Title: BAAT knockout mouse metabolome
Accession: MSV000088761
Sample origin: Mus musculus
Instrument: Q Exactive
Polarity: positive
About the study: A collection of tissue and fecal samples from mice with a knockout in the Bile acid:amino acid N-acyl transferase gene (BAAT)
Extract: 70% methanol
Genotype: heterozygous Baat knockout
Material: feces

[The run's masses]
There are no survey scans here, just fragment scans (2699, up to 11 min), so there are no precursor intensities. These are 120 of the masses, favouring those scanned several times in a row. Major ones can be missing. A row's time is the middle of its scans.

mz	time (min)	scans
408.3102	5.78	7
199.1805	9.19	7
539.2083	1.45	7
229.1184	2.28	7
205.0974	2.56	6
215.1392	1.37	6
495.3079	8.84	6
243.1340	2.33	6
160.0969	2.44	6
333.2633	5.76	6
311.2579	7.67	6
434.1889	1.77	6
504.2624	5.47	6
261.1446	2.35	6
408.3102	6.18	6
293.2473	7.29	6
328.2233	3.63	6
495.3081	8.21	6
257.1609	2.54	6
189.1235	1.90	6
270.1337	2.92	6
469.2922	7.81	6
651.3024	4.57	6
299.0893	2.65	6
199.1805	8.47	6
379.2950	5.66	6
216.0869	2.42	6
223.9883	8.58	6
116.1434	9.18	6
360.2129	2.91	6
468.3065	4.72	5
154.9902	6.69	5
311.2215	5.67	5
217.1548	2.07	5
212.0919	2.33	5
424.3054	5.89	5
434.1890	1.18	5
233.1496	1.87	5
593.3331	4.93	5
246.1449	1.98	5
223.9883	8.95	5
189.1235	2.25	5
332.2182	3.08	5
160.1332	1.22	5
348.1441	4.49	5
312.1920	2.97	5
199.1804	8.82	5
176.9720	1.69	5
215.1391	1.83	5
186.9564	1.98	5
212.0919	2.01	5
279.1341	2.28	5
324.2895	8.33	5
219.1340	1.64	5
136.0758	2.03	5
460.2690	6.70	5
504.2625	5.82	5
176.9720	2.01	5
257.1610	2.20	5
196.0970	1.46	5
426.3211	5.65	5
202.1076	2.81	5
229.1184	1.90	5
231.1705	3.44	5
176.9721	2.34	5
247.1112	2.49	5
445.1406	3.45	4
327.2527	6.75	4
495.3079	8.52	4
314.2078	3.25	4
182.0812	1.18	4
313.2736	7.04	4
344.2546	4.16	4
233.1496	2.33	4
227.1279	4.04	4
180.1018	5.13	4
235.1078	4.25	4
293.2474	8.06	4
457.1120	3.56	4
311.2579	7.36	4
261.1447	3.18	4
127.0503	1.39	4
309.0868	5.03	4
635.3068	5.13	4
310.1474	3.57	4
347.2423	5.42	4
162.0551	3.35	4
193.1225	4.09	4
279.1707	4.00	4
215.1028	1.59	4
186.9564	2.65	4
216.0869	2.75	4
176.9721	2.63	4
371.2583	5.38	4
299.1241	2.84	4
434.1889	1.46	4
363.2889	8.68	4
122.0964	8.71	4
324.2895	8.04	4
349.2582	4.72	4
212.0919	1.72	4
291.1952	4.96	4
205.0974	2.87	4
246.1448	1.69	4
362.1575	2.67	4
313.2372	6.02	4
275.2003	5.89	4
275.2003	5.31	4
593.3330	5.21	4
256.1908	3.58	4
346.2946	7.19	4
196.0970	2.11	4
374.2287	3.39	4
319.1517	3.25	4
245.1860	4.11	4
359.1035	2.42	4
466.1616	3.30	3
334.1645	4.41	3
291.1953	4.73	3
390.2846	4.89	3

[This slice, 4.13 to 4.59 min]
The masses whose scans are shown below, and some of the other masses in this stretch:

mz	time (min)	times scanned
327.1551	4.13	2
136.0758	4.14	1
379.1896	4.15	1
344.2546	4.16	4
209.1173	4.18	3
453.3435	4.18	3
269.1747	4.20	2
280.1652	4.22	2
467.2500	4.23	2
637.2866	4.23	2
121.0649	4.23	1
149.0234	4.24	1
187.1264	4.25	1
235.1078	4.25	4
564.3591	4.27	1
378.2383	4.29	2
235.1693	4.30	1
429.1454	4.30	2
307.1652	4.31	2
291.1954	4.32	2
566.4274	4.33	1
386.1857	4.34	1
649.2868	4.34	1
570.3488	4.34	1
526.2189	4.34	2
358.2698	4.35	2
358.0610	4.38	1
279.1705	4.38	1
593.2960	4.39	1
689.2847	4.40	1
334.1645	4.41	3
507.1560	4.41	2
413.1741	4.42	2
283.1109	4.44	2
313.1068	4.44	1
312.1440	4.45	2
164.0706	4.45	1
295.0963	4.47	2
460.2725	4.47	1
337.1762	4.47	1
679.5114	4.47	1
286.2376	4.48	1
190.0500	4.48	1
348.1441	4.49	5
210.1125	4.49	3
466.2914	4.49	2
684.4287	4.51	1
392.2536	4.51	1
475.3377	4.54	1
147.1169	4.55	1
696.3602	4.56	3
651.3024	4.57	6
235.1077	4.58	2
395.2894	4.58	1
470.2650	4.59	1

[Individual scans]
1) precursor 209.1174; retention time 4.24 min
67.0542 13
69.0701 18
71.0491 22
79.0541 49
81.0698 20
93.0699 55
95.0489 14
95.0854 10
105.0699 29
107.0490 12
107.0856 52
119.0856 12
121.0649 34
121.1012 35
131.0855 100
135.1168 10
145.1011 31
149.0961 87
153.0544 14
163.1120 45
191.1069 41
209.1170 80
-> Tentatively 12-hydroxyjasmonic acid, O=C(O)CC1CCC(=O)C1CC=CCCO or a related isomer (C12H18O4, [M+H-H2O]+).
Assigned peaks:
67.0542 C5H7+
69.0701 C5H9+
71.0491 C4H7O+
79.0541 C6H7+
81.0698 C6H9+
93.0699 C7H9+
95.0489 C6H7O+
95.0854 C7H11+
105.0699 C8H9+
107.0490 C7H7O+
107.0856 C8H11+
119.0856 C9H11+
121.0649 C8H9O+
121.1012 C9H13+
131.0855 C10H11+
135.1168 C10H15+
145.1011 C11H13+
149.0961 C10H13O+
153.0544 C8H9O3+
163.1120 C11H15O+
191.1069 C12H15O2+
209.1170 C12H17O3+ (precursor)
Ranked candidates for C12H18O4 [M+H-H2O]+:
12-hydroxyjasmonic acid, O=C(O)CC1CCC(=O)C1CC=CCCO 23%
4'-hydroxyjasmonic acid, CC(O)C=CCC1C(=O)CCC1CC(=O)O 6%
other 71%

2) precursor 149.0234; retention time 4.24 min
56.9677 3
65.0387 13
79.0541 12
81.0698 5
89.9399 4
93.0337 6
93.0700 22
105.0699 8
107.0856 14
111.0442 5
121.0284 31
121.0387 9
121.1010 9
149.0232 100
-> Ion formula C8H5O3+; adduct and structure open.

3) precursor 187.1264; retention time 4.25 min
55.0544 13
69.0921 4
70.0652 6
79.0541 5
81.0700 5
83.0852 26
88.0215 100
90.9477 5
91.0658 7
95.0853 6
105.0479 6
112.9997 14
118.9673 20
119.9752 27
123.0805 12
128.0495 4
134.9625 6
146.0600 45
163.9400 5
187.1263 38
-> Tentatively 3-cyclohexyl-1,1-dimethylthiourea, CN(C)C(=S)NC1CCCCC1 (C9H18N2S, [M+H]+).
Assigned peaks:
55.0544 C4H7+
70.0652 C4H8N+
79.0541 C6H7+
81.0700 C6H9+
83.0852 C6H11+
88.0215 C3H6NS+
95.0853 C7H11+
105.0479 C3H9N2S+
187.1263 C9H19N2S+ (precursor)
Ranked candidates for C9H18N2S [M+H]+:
3-cyclohexyl-1,1-dimethylthiourea, CN(C)C(=S)NC1CCCCC1 70%
other 30%

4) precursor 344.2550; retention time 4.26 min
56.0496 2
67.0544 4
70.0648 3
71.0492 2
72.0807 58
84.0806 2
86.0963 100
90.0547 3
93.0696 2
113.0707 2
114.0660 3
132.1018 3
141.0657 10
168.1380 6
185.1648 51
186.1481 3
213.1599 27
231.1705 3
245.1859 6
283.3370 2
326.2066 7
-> Ion C17H34N3O4+, likely [M+H]+ of C17H33N3O4; structure open. Class: Polypeptides.
Assigned peaks:
72.0807 C4H10N+
86.0963 C5H12N+
141.0657 C6H9N2O2+
168.1380 C10H18NO+
185.1648 C10H21N2O+
213.1599 C11H21N2O2+
245.1859 C12H25N2O3+
Ranked candidates for C17H33N3O4 [M+H]+:
Val-Ile-Ile, CCC(C)C(NC(=O)C(NC(=O)C(N)C(C)C)C(C)CC)C(=O)O 6%
Val-Ile-Leu, CCC(C)C(NC(=O)C(N)C(C)C)C(=O)NC(CC(C)C)C(=O)O 4%
Val-Leu-Ile, CCC(C)C(NC(=O)C(CC(C)C)NC(=O)C(N)C(C)C)C(=O)O 3%
other 87%

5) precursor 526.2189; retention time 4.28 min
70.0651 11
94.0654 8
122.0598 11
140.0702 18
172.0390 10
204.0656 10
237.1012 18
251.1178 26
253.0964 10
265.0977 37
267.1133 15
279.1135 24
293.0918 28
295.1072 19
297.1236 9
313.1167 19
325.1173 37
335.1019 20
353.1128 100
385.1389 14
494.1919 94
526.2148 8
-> Neutral losses: CH4O to 494.1919. Low-mass fragments fit 140.0702 C7H10NO2+, 122.0598 C7H8NO+, 94.0654 C6H8N+, 70.0651 C4H8N+. Tentative formulas, best first: C27H32N3O8+ 0.08. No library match.

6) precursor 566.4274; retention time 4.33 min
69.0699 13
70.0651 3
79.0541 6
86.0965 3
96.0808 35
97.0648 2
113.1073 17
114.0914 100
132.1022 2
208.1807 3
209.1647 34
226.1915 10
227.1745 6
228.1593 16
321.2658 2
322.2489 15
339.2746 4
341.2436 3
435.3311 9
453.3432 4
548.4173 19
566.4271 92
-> Tentatively O=C1CCCCCNC(=O)CCCCCNC(=O)CCCCCNC(=O)CCCCCNC(=O)CCCCCN1 (C30H55N5O5, [M+H]+).
Assigned peaks:
69.0699 C5H9+
79.0541 C6H7+
96.0808 C6H10N+
113.1073 C6H13N2+
114.0914 C6H12NO+
209.1647 C12H21N2O+
226.1915 C12H24N3O+
227.1745 C12H23N2O2+
228.1593 C12H22NO3+
322.2489 C18H32N3O2+
339.2746 C18H35N4O2+
435.3311 C24H43N4O3+
548.4173 C30H54N5O4+
566.4271 C30H56N5O5+ (precursor)
Ranked candidates for C30H55N5O5 [M+H]+:
O=C1CCCCCNC(=O)CCCCCNC(=O)CCCCCNC(=O)CCCCCNC(=O)CCCCCN1 57%
other 43%

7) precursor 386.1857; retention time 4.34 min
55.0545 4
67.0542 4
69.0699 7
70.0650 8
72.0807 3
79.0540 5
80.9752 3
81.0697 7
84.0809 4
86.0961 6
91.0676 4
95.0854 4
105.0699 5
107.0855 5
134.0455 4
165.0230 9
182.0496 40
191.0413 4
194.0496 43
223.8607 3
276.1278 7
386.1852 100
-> Low-mass fragments fit 107.0855 C8H11+, 105.0699 C8H9+, 95.0854 C7H11+, 86.0961 C5H12N+, 84.0809 C5H10N+, 81.0697 C6H9+, 79.0540 C6H7+, 72.0807 C4H10N+, 70.0650 C4H8N+, 69.0699 C5H9+, 67.0542 C5H7+, 55.0545 C4H7+. Formula: undetermined. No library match.

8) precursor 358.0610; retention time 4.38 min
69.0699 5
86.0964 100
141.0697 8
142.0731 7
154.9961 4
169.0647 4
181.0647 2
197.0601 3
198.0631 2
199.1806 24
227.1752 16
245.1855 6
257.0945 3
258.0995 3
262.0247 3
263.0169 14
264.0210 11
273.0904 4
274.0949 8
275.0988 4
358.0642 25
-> Low-mass fragments fit 141.0697 C11H9+, 86.0964 C5H12N+. Formula: undetermined. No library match.

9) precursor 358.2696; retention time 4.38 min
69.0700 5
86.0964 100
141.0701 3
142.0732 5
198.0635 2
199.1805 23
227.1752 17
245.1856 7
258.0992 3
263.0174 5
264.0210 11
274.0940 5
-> Ion C18H36N3O4+, likely [M+H]+ of C18H35N3O4; structure open.
Assigned peaks:
69.0700 C5H9+
86.0964 C5H12N+
199.1805 C11H23N2O+
227.1752 C12H23N2O2+
245.1856 C12H25N2O3+
Ranked candidates for C18H35N3O4 [M+H]+:
Ile-Ile-Ile, CCC(C)C(N)C(=O)NC(C(=O)NC(C(=O)O)C(C)CC)C(C)CC 9%
Leu-leu-leu, CC(C)CC(N)C(=O)NC(CC(C)C)C(=O)NC(CC(C)C)C(=O)O 8%
Ile-Leu-Ile, CCC(C)C(N)C(=O)NC(CC(C)C)C(=O)NC(C(=O)O)C(C)CC 4%
Ile-Ile-Leu, CCC(C)C(N)C(=O)NC(C(=O)NC(CC(C)C)C(=O)O)C(C)CC 3%
other 76%

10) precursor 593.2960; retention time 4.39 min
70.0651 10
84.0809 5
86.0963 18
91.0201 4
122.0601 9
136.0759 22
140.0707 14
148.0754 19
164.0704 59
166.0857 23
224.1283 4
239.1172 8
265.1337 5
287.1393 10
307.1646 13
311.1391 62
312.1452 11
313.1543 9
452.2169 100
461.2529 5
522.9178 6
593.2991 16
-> Ion C32H41N4O7+, likely [M+H]+ of C32H40N4O7; structure open. Class: Tetrapyrroles and derivatives.
Assigned peaks:
70.0651 C4H8N+
84.0809 C5H10N+
86.0963 C5H12N+
122.0601 C7H8NO+
136.0759 C8H10NO+
140.0707 C7H10NO2+
148.0754 C9H10NO+
164.0704 C9H10NO2+
166.0857 C9H12NO2+
224.1283 C12H18NO3+
239.1172 C15H15N2O+
265.1337 C17H17N2O+
287.1393 C16H19N2O3+
307.1646 C16H23N2O4+
311.1391 C18H19N2O3+
313.1543 C18H21N2O3+
452.2169 C25H30N3O5+
593.2991 C32H41N4O7+ (precursor)

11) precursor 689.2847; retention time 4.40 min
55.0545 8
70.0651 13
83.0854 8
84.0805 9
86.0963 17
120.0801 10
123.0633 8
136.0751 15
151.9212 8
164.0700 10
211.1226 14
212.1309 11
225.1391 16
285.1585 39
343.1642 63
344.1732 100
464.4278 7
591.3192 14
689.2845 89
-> Low-mass fragments fit 120.0801 C8H10N+, 86.0963 C5H12N+, 84.0805 C5H10N+, 83.0854 C6H11+, 70.0651 C4H8N+, 55.0545 C4H7+. Formula: undetermined. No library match.

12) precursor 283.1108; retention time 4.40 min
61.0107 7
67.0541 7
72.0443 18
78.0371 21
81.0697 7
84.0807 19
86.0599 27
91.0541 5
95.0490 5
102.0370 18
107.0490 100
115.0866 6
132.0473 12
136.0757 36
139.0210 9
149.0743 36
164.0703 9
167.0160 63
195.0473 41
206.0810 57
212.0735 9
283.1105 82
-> Ion C13H19N2O3S+, likely [M+H]+ of C13H18N2O3S; structure open. A better scan would help confirm this.
Assigned peaks:
61.0107 C2H5S+
67.0541 C5H7+
72.0443 C3H6NO+
78.0371 C2H8NS+
81.0697 C6H9+
84.0807 C5H10N+
86.0599 C4H8NO+
91.0541 C7H7+
95.0490 C6H7O+
102.0370 C4H8NS+
107.0490 C7H7O+
115.0866 C5H11N2O+
132.0473 C5H10NOS+
136.0757 C8H10NO+
139.0210 C7H7OS+
149.0743 C5H13N2OS+
164.0703 C9H10NO2+
167.0160 C8H7O2S+
195.0473 C10H11O2S+
206.0810 C11H12NO3+
212.0735 C10H14NO2S+
283.1105 C13H19N2O3S+ (precursor)
Ranked candidates for C13H18N2O3S [M+H]+:
O=C(CCN=C(O)Cc1ccc(O)cc1)NCCS (in silico) 10%
other 90%

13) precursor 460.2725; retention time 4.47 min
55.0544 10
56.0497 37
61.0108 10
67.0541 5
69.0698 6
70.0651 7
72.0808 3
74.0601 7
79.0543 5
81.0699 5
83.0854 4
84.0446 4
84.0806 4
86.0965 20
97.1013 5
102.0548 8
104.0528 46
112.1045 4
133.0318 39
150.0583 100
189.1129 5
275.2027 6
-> Ion C23H42NO6S+, likely [M+H]+ of C23H41NO6S; structure open. Class: Carboxylic acids and derivatives.
Assigned peaks:
55.0544 C4H7+
56.0497 C3H6N+
61.0108 C2H5S+
67.0541 C5H7+
69.0698 C5H9+
70.0651 C4H8N+
74.0601 C3H8NO+
79.0543 C6H7+
81.0699 C6H9+
84.0806 C5H10N+
86.0965 C5H12N+
97.1013 C7H13+
102.0548 C4H8NO2+
104.0528 C4H10NS+
133.0318 C5H9O2S+
150.0583 C5H12NO2S+
189.1129 C9H17O4+

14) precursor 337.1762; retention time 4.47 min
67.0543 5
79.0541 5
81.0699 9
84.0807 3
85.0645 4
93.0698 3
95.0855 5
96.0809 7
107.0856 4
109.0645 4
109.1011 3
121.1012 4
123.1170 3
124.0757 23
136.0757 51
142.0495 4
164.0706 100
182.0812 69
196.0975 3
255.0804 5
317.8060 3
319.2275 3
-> Tentative composition C17H25N2O5+. This ion alone may not settle the call.
Assigned peaks:
67.0543 C5H7+
79.0541 C6H7+
81.0699 C6H9+
85.0645 C5H9O+
95.0855 C7H11+
96.0809 C6H10N+
109.0645 C7H9O+
121.1012 C9H13+
124.0757 C7H10NO+
136.0757 C8H10NO+
164.0706 C9H10NO2+
182.0812 C9H12NO3+

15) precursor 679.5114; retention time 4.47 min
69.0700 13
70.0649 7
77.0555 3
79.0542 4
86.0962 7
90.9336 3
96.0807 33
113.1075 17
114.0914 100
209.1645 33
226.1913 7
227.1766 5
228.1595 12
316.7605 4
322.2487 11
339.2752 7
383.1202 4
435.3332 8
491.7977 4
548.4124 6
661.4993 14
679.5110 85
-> Likely O=C1CCCCCNC(=O)CCCCCNC(=O)CCCCCNC(=O)CCCCCNC(=O)CCCCCNC(=O)CCCCCN1 (C36H66N6O6, [M+H]+). Class: Lactams.
Assigned peaks:
69.0700 C5H9+
70.0649 C4H8N+
79.0542 C6H7+
86.0962 C5H12N+
96.0807 C6H10N+
113.1075 C6H13N2+
114.0914 C6H12NO+
209.1645 C12H21N2O+
226.1913 C12H24N3O+
228.1595 C12H22NO3+
322.2487 C18H32N3O2+
339.2752 C18H35N4O2+
435.3332 C24H43N4O3+
661.4993 C36H65N6O5+
679.5110 C36H67N6O6+ (precursor)
Ranked candidates for C36H66N6O6 [M+H]+:
O=C1CCCCCNC(=O)CCCCCNC(=O)CCCCCNC(=O)CCCCCNC(=O)CCCCCNC(=O)CCCCCN1 74%
other 26%

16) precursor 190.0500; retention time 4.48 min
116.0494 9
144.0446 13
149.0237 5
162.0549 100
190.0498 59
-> Likely Kynurenic acid, O=C(O)c1cc(=O)c2ccccc2[nH]1 (C10H7NO3, [M+H]+). Class: Quinolines and derivatives.
Assigned peaks:
116.0494 C8H6N+
144.0446 C9H6NO+
149.0237 C8H5O3+
162.0549 C9H8NO2+
190.0498 C10H8NO3+ (precursor)
Ranked candidates for C10H7NO3 [M+H]+:
Kynurenic acid, O=C(O)c1cc(=O)c2ccccc2[nH]1 79%
8-hydroxy-2-quinolinecarboxylic acid, O=C(O)c1ccc2cccc(O)c2n1 5%
other 16%

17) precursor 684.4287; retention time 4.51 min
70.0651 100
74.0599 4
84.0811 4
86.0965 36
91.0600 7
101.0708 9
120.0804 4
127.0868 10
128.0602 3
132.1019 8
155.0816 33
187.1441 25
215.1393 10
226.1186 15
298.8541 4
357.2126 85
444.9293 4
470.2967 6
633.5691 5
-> Tentative composition C32H58N7O9+.
Assigned peaks:
70.0651 C4H8N+
86.0965 C5H12N+
101.0708 C4H9N2O+
120.0804 C8H10N+
127.0868 C6H11N2O+
132.1019 C6H14NO2+
155.0816 C7H11N2O2+
187.1441 C9H19N2O2+
215.1393 C10H19N2O3+
226.1186 C10H16N3O3+
470.2967 C22H40N5O6+

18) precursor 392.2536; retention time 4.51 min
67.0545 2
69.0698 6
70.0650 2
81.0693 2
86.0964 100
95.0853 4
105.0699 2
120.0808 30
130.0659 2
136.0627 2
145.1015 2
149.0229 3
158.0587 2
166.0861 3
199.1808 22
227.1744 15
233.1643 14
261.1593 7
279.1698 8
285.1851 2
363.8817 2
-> Tentatively Leu-Leu-Phe, CC(C)CC(N)C(=O)NC(CC(C)C)C(=O)NC(Cc1ccccc1)C(=O)O or a related isomer (C21H33N3O4, [M+H]+). Class: Polypeptides.
Assigned peaks:
69.0698 C5H9+
86.0964 C5H12N+
120.0808 C8H10N+
199.1808 C11H23N2O+
227.1744 C12H23N2O2+
233.1643 C14H21N2O+
261.1593 C15H21N2O2+
279.1698 C15H23N2O3+
Ranked candidates for C21H33N3O4 [M+H]+:
Leu-Leu-Phe, CC(C)CC(N)C(=O)NC(CC(C)C)C(=O)NC(Cc1ccccc1)C(=O)O 21%
Ile-Leu-Phe, CCC(C)C(N)C(=O)NC(CC(C)C)C(=O)NC(Cc1ccccc1)C(=O)O 5%
Leu-Ile-Phe, CCC(C)C(NC(=O)C(N)CC(C)C)C(=O)NC(Cc1ccccc1)C(=O)O 5%
Ile-Ile-Phe, CCC(C)C(N)C(=O)NC(C(=O)NC(Cc1ccccc1)C(=O)O)C(C)CC 4%
other 65%

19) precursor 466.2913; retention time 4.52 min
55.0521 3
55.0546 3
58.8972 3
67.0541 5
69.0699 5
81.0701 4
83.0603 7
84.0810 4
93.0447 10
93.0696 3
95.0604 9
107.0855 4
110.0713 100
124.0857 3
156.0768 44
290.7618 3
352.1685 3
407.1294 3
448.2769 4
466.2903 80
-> Tentative composition C24H40N3O6+. Class: Carboxylic acids and derivatives.
Assigned peaks:
67.0541 C5H7+
69.0699 C5H9+
83.0603 C4H7N2+
93.0447 C5H5N2+
95.0604 C5H7N2+
107.0855 C8H11+
110.0713 C5H8N3+
156.0768 C6H10N3O2+
466.2903 C24H40N3O6+ (precursor)

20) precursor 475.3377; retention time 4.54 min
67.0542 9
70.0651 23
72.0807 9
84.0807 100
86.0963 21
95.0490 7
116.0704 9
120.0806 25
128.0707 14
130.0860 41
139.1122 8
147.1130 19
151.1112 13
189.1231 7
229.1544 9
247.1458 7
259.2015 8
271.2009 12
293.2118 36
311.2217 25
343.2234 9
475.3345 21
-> Tentative composition C24H47N2O7+.
Assigned peaks:
67.0542 C5H7+
70.0651 C4H8N+
72.0807 C4H10N+
84.0807 C5H10N+
86.0963 C5H12N+
95.0490 C6H7O+
116.0704 C5H10NO2+
120.0806 C8H10N+
128.0707 C6H10NO2+
130.0860 C6H12NO2+
139.1122 C9H15O+
147.1130 C6H15N2O2+
151.1112 C10H15O+
189.1231 C8H17N2O3+
229.1544 C11H21N2O3+
259.2015 C13H27N2O3+
271.2009 C14H27N2O3+
311.2217 C18H31O4+
343.2234 C17H31N2O5+
475.3345 C24H47N2O7+ (precursor)

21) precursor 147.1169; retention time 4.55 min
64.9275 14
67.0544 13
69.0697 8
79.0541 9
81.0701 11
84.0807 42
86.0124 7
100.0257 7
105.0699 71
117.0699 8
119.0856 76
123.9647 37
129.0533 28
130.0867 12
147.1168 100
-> Neutral losses: C2H4 to 119.0856, C3H6 to 105.0699, C5H8 to 79.0541, C6H6 to 69.0697. Low-mass fragments fit 119.0856 C9H11+, 117.0699 C9H9+, 105.0699 C8H9+, 81.0701 C6H9+, 79.0541 C6H7+, 69.0697 C5H9+, 67.0544 C5H7+. Formula: undetermined. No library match.

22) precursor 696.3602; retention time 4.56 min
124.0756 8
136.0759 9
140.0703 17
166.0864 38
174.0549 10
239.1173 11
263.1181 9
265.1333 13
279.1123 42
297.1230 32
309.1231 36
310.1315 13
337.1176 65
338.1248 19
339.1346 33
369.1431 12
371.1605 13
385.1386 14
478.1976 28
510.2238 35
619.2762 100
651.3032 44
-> Neutral losses: C2H7N to 651.3032. Low-mass fragments fit 166.0864 C9H12NO2+, 140.0703 C7H10NO2+, 136.0759 C8H10NO+, 124.0756 C7H10NO+. Formula: undetermined. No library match.

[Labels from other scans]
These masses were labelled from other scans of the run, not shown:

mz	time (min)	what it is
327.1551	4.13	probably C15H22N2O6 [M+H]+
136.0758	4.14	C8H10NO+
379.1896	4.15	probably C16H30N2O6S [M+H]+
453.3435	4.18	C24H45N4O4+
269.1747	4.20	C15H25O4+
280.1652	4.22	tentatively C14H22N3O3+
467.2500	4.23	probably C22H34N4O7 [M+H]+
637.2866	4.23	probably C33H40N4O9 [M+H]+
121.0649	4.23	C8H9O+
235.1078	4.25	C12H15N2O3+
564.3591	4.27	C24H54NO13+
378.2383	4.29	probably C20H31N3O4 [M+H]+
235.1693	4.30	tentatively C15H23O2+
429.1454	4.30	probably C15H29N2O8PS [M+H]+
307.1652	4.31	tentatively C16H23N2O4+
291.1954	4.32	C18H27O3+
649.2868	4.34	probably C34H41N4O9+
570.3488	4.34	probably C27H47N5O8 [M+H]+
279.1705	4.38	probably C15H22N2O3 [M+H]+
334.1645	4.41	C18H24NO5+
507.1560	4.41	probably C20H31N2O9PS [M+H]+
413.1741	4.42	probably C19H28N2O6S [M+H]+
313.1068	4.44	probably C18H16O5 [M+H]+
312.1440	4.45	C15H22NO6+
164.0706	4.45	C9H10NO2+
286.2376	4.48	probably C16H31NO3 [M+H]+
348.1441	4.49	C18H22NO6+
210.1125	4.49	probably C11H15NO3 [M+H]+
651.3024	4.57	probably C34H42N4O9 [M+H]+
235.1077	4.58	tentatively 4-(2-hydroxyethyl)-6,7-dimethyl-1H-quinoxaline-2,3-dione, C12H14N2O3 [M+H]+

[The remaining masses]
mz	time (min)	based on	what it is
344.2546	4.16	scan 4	probably C17H33N3O4 [M+H]+
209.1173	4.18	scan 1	tentatively 12-hydroxyjasmonic acid or an isomer, C12H18O4 [M+H-H2O]+
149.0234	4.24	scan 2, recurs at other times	probably C8H5O3+ (perhaps background, or a peak's tail)
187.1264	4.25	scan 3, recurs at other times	tentatively 3-cyclohexyl-1,1-dimethylthiourea, C9H18N2S [M+H]+ (perhaps background, or a peak's tail)
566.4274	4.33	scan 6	tentatively O=C1CCCCCNC(=O)CCCCCNC(=O)CCCCCNC(=O)CCCCCNC(=O)CCCCCN1, C30H55N5O5 [M+H]+, usually a lab contaminant
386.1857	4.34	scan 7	unknown
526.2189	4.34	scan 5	unknown
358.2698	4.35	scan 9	probably C18H35N3O4 [M+H]+
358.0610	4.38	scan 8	unknown
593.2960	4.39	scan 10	probably C32H40N4O7 [M+H]+
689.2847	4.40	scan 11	unknown
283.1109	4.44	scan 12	probably C13H18N2O3S [M+H]+
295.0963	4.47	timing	probably [M+H-H2O]+ of the molecule that gives 313.1068 (C18H16O5)
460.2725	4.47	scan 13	probably C23H41NO6S [M+H]+
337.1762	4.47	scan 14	tentatively C17H25N2O5+
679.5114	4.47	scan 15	likely O=C1CCCCCNC(=O)CCCCCNC(=O)CCCCCNC(=O)CCCCCNC(=O)CCCCCNC(=O)CCCCCN1, C36H66N6O6 [M+H]+, usually a lab contaminant
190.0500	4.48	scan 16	likely Kynurenic acid, C10H7NO3 [M+H]+
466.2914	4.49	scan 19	tentatively C24H40N3O6+
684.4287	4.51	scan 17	tentatively C32H58N7O9+
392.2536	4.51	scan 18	tentatively Leu-Leu-Phe or an isomer, C21H33N3O4 [M+H]+
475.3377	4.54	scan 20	tentatively C24H47N2O7+
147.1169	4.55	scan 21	unknown
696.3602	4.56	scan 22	unknown
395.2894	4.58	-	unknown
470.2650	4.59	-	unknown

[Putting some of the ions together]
- At 4.44 min, 2 masses probably come from one molecule, C18H16O5: 313.1068 [M+H]+ and 295.0963 [M+H-H2O]+.